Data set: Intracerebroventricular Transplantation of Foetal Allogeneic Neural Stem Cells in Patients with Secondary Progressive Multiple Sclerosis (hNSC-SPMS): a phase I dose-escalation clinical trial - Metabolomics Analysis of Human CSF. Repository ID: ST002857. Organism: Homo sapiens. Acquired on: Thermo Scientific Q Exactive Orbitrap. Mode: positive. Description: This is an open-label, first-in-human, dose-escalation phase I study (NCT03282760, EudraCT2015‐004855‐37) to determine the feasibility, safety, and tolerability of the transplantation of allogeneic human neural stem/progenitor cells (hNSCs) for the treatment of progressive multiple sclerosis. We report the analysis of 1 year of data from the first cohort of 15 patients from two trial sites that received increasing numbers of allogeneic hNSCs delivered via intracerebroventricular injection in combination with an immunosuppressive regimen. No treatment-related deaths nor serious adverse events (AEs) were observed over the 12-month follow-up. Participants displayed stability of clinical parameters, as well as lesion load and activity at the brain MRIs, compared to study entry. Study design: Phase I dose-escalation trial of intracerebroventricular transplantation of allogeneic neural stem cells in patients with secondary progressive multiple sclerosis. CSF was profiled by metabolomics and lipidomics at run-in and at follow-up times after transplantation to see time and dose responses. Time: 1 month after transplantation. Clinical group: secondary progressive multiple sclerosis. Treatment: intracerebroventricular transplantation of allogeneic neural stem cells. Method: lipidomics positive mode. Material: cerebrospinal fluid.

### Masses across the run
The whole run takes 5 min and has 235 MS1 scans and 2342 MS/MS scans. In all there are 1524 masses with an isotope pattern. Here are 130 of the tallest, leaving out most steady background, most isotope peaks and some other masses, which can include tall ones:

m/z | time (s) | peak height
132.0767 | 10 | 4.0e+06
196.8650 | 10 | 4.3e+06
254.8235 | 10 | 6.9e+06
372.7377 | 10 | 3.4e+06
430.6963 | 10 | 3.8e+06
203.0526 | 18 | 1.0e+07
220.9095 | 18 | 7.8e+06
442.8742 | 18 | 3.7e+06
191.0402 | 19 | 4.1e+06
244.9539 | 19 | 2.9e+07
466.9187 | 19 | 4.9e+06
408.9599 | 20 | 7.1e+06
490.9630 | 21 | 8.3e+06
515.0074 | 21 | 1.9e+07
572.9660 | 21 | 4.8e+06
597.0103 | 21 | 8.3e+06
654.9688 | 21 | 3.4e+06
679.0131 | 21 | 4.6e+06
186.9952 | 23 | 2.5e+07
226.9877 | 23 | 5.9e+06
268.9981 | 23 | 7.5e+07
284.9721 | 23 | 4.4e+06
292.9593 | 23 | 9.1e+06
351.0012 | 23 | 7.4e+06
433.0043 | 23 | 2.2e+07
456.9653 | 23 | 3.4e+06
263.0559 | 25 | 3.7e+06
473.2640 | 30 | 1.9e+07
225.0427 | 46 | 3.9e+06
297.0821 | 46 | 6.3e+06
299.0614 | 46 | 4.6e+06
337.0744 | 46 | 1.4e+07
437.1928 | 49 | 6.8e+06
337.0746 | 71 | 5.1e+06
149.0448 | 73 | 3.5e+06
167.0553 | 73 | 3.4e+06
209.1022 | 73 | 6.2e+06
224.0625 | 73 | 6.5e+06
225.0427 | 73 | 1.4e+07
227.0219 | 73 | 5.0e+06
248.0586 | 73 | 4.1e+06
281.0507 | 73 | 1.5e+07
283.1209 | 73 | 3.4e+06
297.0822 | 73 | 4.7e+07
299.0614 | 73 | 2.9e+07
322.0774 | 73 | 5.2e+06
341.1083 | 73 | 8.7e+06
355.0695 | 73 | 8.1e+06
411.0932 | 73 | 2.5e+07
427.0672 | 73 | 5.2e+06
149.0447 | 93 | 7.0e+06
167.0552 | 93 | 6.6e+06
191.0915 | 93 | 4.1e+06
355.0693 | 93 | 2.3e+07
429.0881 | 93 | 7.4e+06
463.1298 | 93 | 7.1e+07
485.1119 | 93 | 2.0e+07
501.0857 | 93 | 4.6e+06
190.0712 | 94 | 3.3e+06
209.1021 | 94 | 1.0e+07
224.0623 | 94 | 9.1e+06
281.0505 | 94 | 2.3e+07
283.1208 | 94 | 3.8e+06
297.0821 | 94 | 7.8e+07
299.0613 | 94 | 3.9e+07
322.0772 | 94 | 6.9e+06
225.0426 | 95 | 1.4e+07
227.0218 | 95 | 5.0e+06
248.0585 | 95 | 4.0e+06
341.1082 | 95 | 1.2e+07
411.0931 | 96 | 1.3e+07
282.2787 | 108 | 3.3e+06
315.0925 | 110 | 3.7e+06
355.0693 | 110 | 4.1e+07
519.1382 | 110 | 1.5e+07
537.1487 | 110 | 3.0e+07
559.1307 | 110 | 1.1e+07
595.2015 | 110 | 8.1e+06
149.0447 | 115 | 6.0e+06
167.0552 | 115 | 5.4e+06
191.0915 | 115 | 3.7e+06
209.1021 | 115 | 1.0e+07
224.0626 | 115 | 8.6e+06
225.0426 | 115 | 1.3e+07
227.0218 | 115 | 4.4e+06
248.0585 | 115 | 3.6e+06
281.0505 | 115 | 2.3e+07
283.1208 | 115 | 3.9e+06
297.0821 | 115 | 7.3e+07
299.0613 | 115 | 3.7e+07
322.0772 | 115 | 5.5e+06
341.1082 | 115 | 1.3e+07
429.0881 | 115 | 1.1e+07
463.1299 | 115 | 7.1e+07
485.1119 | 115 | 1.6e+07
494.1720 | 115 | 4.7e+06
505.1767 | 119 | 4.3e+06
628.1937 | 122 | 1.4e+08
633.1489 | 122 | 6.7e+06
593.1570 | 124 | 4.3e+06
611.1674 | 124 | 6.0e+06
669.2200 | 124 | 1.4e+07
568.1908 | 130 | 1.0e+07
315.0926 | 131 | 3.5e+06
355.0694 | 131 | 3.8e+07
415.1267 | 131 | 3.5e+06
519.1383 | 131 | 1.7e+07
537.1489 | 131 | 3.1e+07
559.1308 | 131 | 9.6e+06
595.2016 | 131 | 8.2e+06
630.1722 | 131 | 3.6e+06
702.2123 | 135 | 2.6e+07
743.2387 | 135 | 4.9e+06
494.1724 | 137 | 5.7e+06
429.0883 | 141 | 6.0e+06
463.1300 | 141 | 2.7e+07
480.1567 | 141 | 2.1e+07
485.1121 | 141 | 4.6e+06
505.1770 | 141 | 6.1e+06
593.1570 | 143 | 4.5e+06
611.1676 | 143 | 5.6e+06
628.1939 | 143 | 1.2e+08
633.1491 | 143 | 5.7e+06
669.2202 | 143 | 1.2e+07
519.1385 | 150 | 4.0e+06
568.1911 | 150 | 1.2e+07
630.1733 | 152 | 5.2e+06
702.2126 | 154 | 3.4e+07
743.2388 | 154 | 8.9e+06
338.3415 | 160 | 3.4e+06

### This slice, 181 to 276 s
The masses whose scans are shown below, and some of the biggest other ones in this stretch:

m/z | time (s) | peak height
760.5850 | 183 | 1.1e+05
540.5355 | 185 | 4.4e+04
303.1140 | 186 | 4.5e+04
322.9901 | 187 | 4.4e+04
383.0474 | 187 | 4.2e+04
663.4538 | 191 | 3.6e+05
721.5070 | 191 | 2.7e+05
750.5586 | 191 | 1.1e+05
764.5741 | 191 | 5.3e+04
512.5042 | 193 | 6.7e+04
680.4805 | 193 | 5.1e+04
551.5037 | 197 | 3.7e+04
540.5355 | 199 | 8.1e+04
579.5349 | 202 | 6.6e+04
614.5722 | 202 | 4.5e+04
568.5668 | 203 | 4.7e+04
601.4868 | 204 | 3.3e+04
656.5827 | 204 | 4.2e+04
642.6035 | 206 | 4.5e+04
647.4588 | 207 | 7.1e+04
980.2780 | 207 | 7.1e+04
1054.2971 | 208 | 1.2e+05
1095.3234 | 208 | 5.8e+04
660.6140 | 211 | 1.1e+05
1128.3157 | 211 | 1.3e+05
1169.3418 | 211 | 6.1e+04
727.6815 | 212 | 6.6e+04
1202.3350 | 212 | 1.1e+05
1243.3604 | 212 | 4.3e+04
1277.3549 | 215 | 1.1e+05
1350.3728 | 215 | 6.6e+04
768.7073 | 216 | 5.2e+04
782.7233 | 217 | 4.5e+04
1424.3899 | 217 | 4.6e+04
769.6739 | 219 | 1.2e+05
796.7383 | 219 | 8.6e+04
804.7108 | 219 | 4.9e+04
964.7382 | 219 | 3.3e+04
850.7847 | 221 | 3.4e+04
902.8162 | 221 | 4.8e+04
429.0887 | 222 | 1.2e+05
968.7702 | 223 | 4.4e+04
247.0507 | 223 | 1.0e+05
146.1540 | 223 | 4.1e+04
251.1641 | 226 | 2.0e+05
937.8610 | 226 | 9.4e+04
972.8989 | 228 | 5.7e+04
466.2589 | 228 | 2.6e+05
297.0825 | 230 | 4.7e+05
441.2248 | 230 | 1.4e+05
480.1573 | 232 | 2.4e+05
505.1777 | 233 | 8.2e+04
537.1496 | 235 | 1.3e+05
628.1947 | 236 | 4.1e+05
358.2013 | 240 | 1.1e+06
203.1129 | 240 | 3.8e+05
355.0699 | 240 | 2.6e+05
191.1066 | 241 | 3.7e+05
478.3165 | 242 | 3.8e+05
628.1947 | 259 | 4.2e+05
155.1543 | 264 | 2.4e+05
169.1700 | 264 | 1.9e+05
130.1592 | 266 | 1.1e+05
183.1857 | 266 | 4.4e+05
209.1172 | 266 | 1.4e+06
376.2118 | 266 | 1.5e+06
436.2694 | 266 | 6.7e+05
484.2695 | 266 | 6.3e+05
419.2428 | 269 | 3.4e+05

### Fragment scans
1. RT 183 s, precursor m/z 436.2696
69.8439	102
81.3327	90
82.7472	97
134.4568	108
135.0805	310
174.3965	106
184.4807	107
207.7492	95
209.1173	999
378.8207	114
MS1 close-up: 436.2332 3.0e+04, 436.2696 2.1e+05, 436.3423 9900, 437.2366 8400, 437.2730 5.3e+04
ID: Ion formula probably C24H38NO6+. Estimated probability 0.79.
Annotated peaks:
  135.0805 = C9H11O+
  209.1173 = C12H17O3+

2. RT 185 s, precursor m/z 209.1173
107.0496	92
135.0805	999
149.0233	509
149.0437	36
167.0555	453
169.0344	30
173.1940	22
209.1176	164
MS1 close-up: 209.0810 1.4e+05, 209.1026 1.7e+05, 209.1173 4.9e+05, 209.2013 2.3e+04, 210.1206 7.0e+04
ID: Composition C12H17O3+; not identified further. May be an in-source fragment. Estimated probability 0.99.
Annotated peaks:
  107.0496 = C7H7O+ (loss of C5H10O2)
  135.0805 = C9H11O+ (loss of C3H6O2)
  209.1176 = precursor

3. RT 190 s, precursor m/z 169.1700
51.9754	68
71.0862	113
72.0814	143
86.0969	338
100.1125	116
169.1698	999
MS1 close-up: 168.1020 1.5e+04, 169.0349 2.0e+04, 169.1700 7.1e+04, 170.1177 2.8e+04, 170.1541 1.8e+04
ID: Composition C10H21N2+; not identified further. Estimated probability 0.99.
Annotated peaks:
  71.0862 = C5H11+ (loss of C5H10N2)
  72.0814 = C4H10N+ (loss of C6H11N)
  86.0969 = C5H12N+ (loss of C5H9N)
  100.1125 = C6H14N+ (loss of C4H7N)
  169.1698 = precursor

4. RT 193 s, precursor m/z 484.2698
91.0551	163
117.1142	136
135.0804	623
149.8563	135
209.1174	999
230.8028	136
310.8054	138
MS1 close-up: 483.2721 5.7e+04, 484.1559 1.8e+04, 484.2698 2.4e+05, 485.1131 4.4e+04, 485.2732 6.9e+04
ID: C28H38NO6+; most likely C28H34O6 as [M+NH4]+. No structure assigned. Estimated probability 0.96. Class: Benzene and substituted derivatives.
Annotated peaks:
  91.0551 = C7H7+
  135.0804 = C9H11O+
  209.1174 = C12H17O3+
Ranked candidates for C28H34O6 [M+NH4]+:
  CC(C)(c1ccc(OCC(O)CO)cc1)c1ccc(OCC(O)COCc2ccccc2)cc1 (in silico): 0.22
  none of these: 0.78

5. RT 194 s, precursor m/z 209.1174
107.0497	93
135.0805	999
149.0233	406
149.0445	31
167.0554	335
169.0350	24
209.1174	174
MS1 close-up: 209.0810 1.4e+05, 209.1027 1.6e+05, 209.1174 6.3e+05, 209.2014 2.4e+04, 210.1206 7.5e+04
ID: Composition C12H17O3+; not identified further. May be an in-source fragment. Estimated probability 0.99.
Annotated peaks:
  107.0497 = C7H7O+ (loss of C5H10O2)
  135.0805 = C9H11O+ (loss of C3H6O2)
  209.1174 = precursor

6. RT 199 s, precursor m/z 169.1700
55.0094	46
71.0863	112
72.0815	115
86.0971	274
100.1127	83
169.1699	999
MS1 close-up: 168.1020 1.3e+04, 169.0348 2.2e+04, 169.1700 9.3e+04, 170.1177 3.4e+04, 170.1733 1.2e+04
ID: Composition C10H21N2+; not identified further. Estimated probability 0.99.
Annotated peaks:
  71.0863 = C5H11+ (loss of C5H10N2)
  72.0815 = C4H10N+ (loss of C6H11N)
  86.0971 = C5H12N+ (loss of C5H9N)
  100.1127 = C6H14N+ (loss of C4H7N)
  169.1699 = precursor

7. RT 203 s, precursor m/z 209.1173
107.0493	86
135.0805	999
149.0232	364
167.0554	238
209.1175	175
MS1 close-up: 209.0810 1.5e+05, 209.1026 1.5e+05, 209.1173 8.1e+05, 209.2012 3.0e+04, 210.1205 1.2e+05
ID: Composition C12H17O3+; not identified further. May be an in-source fragment. Estimated probability 0.99.
Annotated peaks:
  107.0493 = C7H7O+ (loss of C5H10O2)
  135.0805 = C9H11O+ (loss of C3H6O2)
  209.1175 = precursor

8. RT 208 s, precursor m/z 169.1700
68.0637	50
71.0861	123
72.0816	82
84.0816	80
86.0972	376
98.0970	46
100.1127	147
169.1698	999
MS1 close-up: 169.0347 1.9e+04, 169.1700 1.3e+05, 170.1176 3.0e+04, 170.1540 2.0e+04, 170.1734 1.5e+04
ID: Composition C10H21N2+; not identified further. Estimated probability 0.99.
Annotated peaks:
  71.0861 = C5H11+ (loss of C5H10N2)
  72.0816 = C4H10N+ (loss of C6H11N)
  84.0816 = C5H10N+ (loss of C5H11N)
  86.0972 = C5H12N+ (loss of C5H9N)
  98.0970 = C6H12N+ (loss of C4H9N)
  100.1127 = C6H14N+ (loss of C4H7N)
  169.1698 = precursor

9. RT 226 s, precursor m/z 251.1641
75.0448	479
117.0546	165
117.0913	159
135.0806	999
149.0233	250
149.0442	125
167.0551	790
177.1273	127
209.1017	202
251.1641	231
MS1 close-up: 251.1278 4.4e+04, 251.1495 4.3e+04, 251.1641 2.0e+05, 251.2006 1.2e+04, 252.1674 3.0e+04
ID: Ion formula probably C15H23O3+. Estimated probability 0.76.
Annotated peaks:
  75.0448 = C3H7O2+ (loss of C12H16O)
  117.0546 = C5H9O3+ (loss of C10H14)
  117.0913 = C6H13O2+ (loss of C9H10O)
  135.0806 = C9H11O+ (loss of C6H12O2)
  177.1273 = C12H17O+ (loss of C3H6O2)
  251.1641 = precursor

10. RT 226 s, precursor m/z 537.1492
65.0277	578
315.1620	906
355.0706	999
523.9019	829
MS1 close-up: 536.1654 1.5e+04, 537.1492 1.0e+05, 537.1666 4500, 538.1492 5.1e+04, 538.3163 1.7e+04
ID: Likely siloxane background ion. A better scan would help confirm this. Estimated probability 0.93.

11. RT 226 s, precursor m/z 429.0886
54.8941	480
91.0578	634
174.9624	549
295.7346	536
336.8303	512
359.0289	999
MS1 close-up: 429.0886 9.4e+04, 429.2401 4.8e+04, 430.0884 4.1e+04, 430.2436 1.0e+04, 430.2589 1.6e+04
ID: Likely inorganic or metal-containing ion. Estimated probability 0.65.

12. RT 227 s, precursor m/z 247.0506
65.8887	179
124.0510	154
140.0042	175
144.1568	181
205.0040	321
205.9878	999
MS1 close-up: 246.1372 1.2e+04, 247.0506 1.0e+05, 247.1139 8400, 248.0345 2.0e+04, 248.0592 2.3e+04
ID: Likely inorganic or metal-containing ion. A better scan would help confirm this. Estimated probability 0.78.

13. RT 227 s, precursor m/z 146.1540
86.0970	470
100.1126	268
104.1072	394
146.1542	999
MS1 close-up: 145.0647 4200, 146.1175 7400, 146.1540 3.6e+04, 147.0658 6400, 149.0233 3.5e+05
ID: C8H20NO+; most likely C8H19NO as [M+H]+. No structure assigned. Estimated probability 0.79.
Annotated peaks:
  86.0970 = C5H12N+ (loss of C3H8O)
  100.1126 = C6H14N+ (loss of C2H6O)
  104.1072 = C5H14NO+ (loss of C3H6)
  146.1542 = precursor
Ranked candidates for C8H19NO [M+H]+:
  2-(Diisopropylamino)ethanol, CC(C)N(CCO)C(C)C: 0.13
  none of these: 0.87

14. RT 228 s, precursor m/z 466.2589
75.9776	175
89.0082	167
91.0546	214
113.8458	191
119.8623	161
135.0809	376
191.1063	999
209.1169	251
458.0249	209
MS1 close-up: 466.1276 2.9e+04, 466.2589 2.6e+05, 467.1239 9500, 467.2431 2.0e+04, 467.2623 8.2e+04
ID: C28H36NO5+; most likely C28H32O5 as [M+NH4]+. No structure assigned. Estimated probability 0.89. Class: Benzene and substituted derivatives.
Annotated peaks:
  91.0546 = C7H7+
  135.0809 = C9H11O+
  191.1063 = C12H15O2+
  209.1169 = C12H17O3+
Ranked candidates for C28H32O5 [M+NH4]+:
  CC(C)(c1ccc(OCC(O)COCc2ccccc2)cc1)c1ccc(OCC2CO2)cc1 (in silico): 0.19
  none of these: 0.81

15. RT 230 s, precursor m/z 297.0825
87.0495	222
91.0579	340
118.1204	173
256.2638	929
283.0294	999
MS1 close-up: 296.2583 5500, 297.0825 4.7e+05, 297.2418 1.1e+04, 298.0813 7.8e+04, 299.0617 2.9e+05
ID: Likely metal adduct ion. A better scan would help confirm this. Estimated probability 0.75.

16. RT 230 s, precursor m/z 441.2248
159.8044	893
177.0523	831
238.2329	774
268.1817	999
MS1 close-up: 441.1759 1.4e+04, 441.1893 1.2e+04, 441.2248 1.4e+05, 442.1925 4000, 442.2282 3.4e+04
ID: Likely CC(C)OCC(O)COc1ccc(C(C)(C)c2ccc(OCC(O)CO)cc2)cc1 (C24H34O6, [M+Na]+). Estimated probability 0.73. Class: Benzene and substituted derivatives. Another ion of the same compound would help confirm this.
Annotated peaks:
  177.0523 = C8H10NaO3+

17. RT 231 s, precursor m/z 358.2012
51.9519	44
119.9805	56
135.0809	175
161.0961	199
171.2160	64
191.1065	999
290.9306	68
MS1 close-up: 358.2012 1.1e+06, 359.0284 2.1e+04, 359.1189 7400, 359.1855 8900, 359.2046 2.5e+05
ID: Likely Bisphenol A diglycidyl ether, CC(C)(c1ccc(OCC2CO2)cc1)c1ccc(OCC2CO2)cc1 (C21H24O4, [M+NH4]+). Estimated probability 0.88. Class: Benzene and substituted derivatives.
Annotated peaks:
  135.0809 = C9H11O+
  161.0961 = C11H13O+ (loss of C10H15NO3)
  191.1065 = C12H15O2+ from *C(C)(C)c1ccc(OCC2CO2)cc1
Ranked candidates for C21H24O4 [M+NH4]+:
  Bisphenol A diglycidyl ether, CC(C)(c1ccc(OCC2CO2)cc1)c1ccc(OCC2CO2)cc1: 0.88
  none of these: 0.12

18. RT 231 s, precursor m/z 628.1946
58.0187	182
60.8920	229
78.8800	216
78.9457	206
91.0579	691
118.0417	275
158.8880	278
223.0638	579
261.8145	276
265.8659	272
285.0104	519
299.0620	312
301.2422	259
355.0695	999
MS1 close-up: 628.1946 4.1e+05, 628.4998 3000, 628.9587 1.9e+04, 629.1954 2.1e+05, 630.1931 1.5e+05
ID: Likely siloxane background ion. A better scan would help confirm this. Estimated probability 0.93.

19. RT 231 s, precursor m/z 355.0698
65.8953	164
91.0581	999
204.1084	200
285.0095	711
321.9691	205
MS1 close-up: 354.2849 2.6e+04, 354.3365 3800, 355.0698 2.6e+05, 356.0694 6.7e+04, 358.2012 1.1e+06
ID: Likely siloxane background ion. A better scan would help confirm this. Estimated probability 0.93.

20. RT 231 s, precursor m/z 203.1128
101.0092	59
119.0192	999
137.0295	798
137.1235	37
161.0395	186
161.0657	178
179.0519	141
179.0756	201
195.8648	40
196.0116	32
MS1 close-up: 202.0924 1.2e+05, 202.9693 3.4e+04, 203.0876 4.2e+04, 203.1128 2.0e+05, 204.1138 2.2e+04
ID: Reads as magnesium adduct ion (MgC8H19O4+). Estimated probability 0.80.

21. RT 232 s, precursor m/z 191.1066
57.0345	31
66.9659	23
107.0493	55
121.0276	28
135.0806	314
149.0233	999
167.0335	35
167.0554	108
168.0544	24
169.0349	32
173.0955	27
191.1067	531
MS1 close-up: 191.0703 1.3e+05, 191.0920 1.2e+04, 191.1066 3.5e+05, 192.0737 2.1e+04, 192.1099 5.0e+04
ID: Composition C12H15O2+; not identified further. Another ion of the same compound would help confirm this. Some main peaks are unassigned, so the spectrum may be mixed.

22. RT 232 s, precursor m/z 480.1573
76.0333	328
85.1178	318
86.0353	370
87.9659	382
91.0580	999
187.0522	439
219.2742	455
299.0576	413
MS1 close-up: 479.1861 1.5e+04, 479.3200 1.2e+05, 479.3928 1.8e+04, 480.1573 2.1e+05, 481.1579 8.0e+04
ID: Ion formula probably C23H25F3N3O3S+. Another ion of the same compound would help confirm this. Estimated probability 0.88.
Annotated peaks:
  91.0580 = C4H11S+

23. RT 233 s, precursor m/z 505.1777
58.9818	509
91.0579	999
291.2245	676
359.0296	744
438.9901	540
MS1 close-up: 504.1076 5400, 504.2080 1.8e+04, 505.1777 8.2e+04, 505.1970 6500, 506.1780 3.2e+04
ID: Likely siloxane background ion. A better scan would help confirm this. Estimated probability 0.93.

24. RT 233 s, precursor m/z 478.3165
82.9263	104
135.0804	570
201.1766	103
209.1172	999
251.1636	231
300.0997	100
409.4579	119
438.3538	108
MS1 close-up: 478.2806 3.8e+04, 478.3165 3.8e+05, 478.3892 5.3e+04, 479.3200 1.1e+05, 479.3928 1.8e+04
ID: C27H44NO6+; most likely C27H40O6 as [M+NH4]+. No structure assigned. Estimated probability 0.76. Class: Benzene and substituted derivatives. A better scan would help confirm this.
Annotated peaks:
  135.0804 = C9H11O+
  209.1172 = C12H17O3+
Ranked candidates for C27H40O6 [M+NH4]+:
  CC(C)OCC(O)COc1ccc(C(C)(C)c2ccc(OCC(O)COC(C)C)cc2)cc1: 0.29
  none of these: 0.71

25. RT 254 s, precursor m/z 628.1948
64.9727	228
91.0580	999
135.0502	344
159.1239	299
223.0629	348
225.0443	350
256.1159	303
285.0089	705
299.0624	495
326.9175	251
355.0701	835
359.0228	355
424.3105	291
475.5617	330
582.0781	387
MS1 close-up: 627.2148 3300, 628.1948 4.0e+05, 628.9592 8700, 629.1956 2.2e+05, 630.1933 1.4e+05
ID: Likely siloxane background ion. Estimated probability 0.95.

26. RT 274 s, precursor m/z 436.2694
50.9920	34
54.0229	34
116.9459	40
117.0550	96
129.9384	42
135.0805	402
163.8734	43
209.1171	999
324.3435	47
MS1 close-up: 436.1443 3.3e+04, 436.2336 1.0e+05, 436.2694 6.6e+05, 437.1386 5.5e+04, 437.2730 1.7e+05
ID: Likely CC(C)OCC(O)COc1ccc(C(C)(C)c2ccc(OCC(O)CO)cc2)cc1 (C24H34O6, [M+NH4]+). Estimated probability 0.78. Class: Benzene and substituted derivatives.
Annotated peaks:
  117.0550 = C5H9O3+
  135.0805 = C9H11O+
  209.1171 = C12H17O3+
Ranked candidates for C24H34O6 [M+NH4]+:
  CC(C)OCC(O)COc1ccc(C(C)(C)c2ccc(OCC(O)CO)cc2)cc1: 0.78
  none of these: 0.22

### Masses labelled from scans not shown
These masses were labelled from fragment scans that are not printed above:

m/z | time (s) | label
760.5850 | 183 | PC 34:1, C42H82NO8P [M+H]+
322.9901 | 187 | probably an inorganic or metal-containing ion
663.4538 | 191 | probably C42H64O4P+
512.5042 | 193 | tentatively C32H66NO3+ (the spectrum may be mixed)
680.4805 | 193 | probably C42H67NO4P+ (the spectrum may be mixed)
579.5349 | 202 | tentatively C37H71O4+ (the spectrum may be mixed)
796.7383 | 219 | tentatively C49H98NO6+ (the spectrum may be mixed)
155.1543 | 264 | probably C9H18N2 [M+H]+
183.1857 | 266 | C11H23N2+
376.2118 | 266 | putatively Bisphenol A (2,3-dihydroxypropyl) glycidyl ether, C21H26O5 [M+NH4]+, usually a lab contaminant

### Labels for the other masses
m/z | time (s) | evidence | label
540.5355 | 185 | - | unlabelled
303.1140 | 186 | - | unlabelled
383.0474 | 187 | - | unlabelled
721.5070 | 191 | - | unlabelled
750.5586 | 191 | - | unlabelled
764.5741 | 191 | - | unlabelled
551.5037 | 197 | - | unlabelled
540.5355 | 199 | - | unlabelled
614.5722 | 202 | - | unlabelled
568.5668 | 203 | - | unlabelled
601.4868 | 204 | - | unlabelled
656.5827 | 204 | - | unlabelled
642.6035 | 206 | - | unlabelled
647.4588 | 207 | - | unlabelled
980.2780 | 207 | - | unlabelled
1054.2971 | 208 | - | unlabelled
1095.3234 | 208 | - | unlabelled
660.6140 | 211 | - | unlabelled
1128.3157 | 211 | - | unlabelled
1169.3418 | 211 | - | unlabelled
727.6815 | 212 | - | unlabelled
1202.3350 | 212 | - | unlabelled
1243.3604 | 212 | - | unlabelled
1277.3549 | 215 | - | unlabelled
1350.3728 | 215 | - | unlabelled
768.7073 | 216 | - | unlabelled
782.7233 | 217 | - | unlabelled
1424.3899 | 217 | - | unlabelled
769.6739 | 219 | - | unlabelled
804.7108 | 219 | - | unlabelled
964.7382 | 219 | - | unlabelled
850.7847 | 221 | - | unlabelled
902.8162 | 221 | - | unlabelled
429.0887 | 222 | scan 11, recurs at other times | probably an inorganic or metal-containing ion (perhaps background, or a peak's tail)
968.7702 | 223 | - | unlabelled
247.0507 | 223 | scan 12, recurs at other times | probably an inorganic or metal-containing ion (perhaps background, or a peak's tail)
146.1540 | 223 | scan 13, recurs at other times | probably C8H19NO [M+H]+ (perhaps background, or a peak's tail)
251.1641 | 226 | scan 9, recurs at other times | tentatively C15H23O3+ (perhaps background, or a peak's tail)
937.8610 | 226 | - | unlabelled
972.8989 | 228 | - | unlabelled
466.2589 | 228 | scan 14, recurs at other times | probably C28H32O5 [M+NH4]+ (perhaps background, or a peak's tail)
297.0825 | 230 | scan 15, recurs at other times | probably a metal adduct ion (perhaps background, or a peak's tail)
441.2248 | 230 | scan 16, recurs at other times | likely CC(C)OCC(O)COc1ccc(C(C)(C)c2ccc(OCC(O)CO)cc2)cc1, C24H34O6 [M+Na]+, usually a lab contaminant (perhaps background, or a peak's tail)
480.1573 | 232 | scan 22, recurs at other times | tentatively C23H25F3N3O3S+ (perhaps background, or a peak's tail)
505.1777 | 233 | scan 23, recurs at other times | probably a siloxane background ion (perhaps background, or a peak's tail)
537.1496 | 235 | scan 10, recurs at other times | probably a siloxane background ion (perhaps background, or a peak's tail)
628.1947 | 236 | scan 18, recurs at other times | probably a siloxane background ion (perhaps background, or a peak's tail)
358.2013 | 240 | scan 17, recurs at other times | likely Bisphenol A diglycidyl ether, C21H24O4 [M+NH4]+, usually a lab contaminant (perhaps background, or a peak's tail)
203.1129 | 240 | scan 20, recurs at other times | probably a magnesium adduct ion (perhaps background, or a peak's tail)
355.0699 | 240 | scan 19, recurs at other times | probably a siloxane background ion (perhaps background, or a peak's tail)
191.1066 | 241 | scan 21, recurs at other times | probably C12H15O2+ (the spectrum may be mixed) (perhaps background, or a peak's tail)
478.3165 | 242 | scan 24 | probably C27H40O6 [M+NH4]+
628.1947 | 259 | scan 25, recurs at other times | probably a siloxane background ion (perhaps background, or a peak's tail)
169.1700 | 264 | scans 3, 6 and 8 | C10H21N2+
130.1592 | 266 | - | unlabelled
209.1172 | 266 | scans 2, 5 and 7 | C12H17O3+
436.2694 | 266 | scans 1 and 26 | likely CC(C)OCC(O)COc1ccc(C(C)(C)c2ccc(OCC(O)CO)cc2)cc1, C24H34O6 [M+NH4]+, usually a lab contaminant
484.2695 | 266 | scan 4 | probably C28H34O6 [M+NH4]+
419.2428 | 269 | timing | probably [M+H]+ of the molecule that gives 436.2694 (C24H34O6), usually a lab contaminant

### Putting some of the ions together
- At 266 s, 2 masses probably come from one molecule, likely CC(C)OCC(O)COc1ccc(C(C)(C)c2ccc(OCC(O)CO)cc2)cc1 (C24H34O6), usually a lab contaminant: 436.2694 [M+NH4]+ and 419.2428 [M+H]+.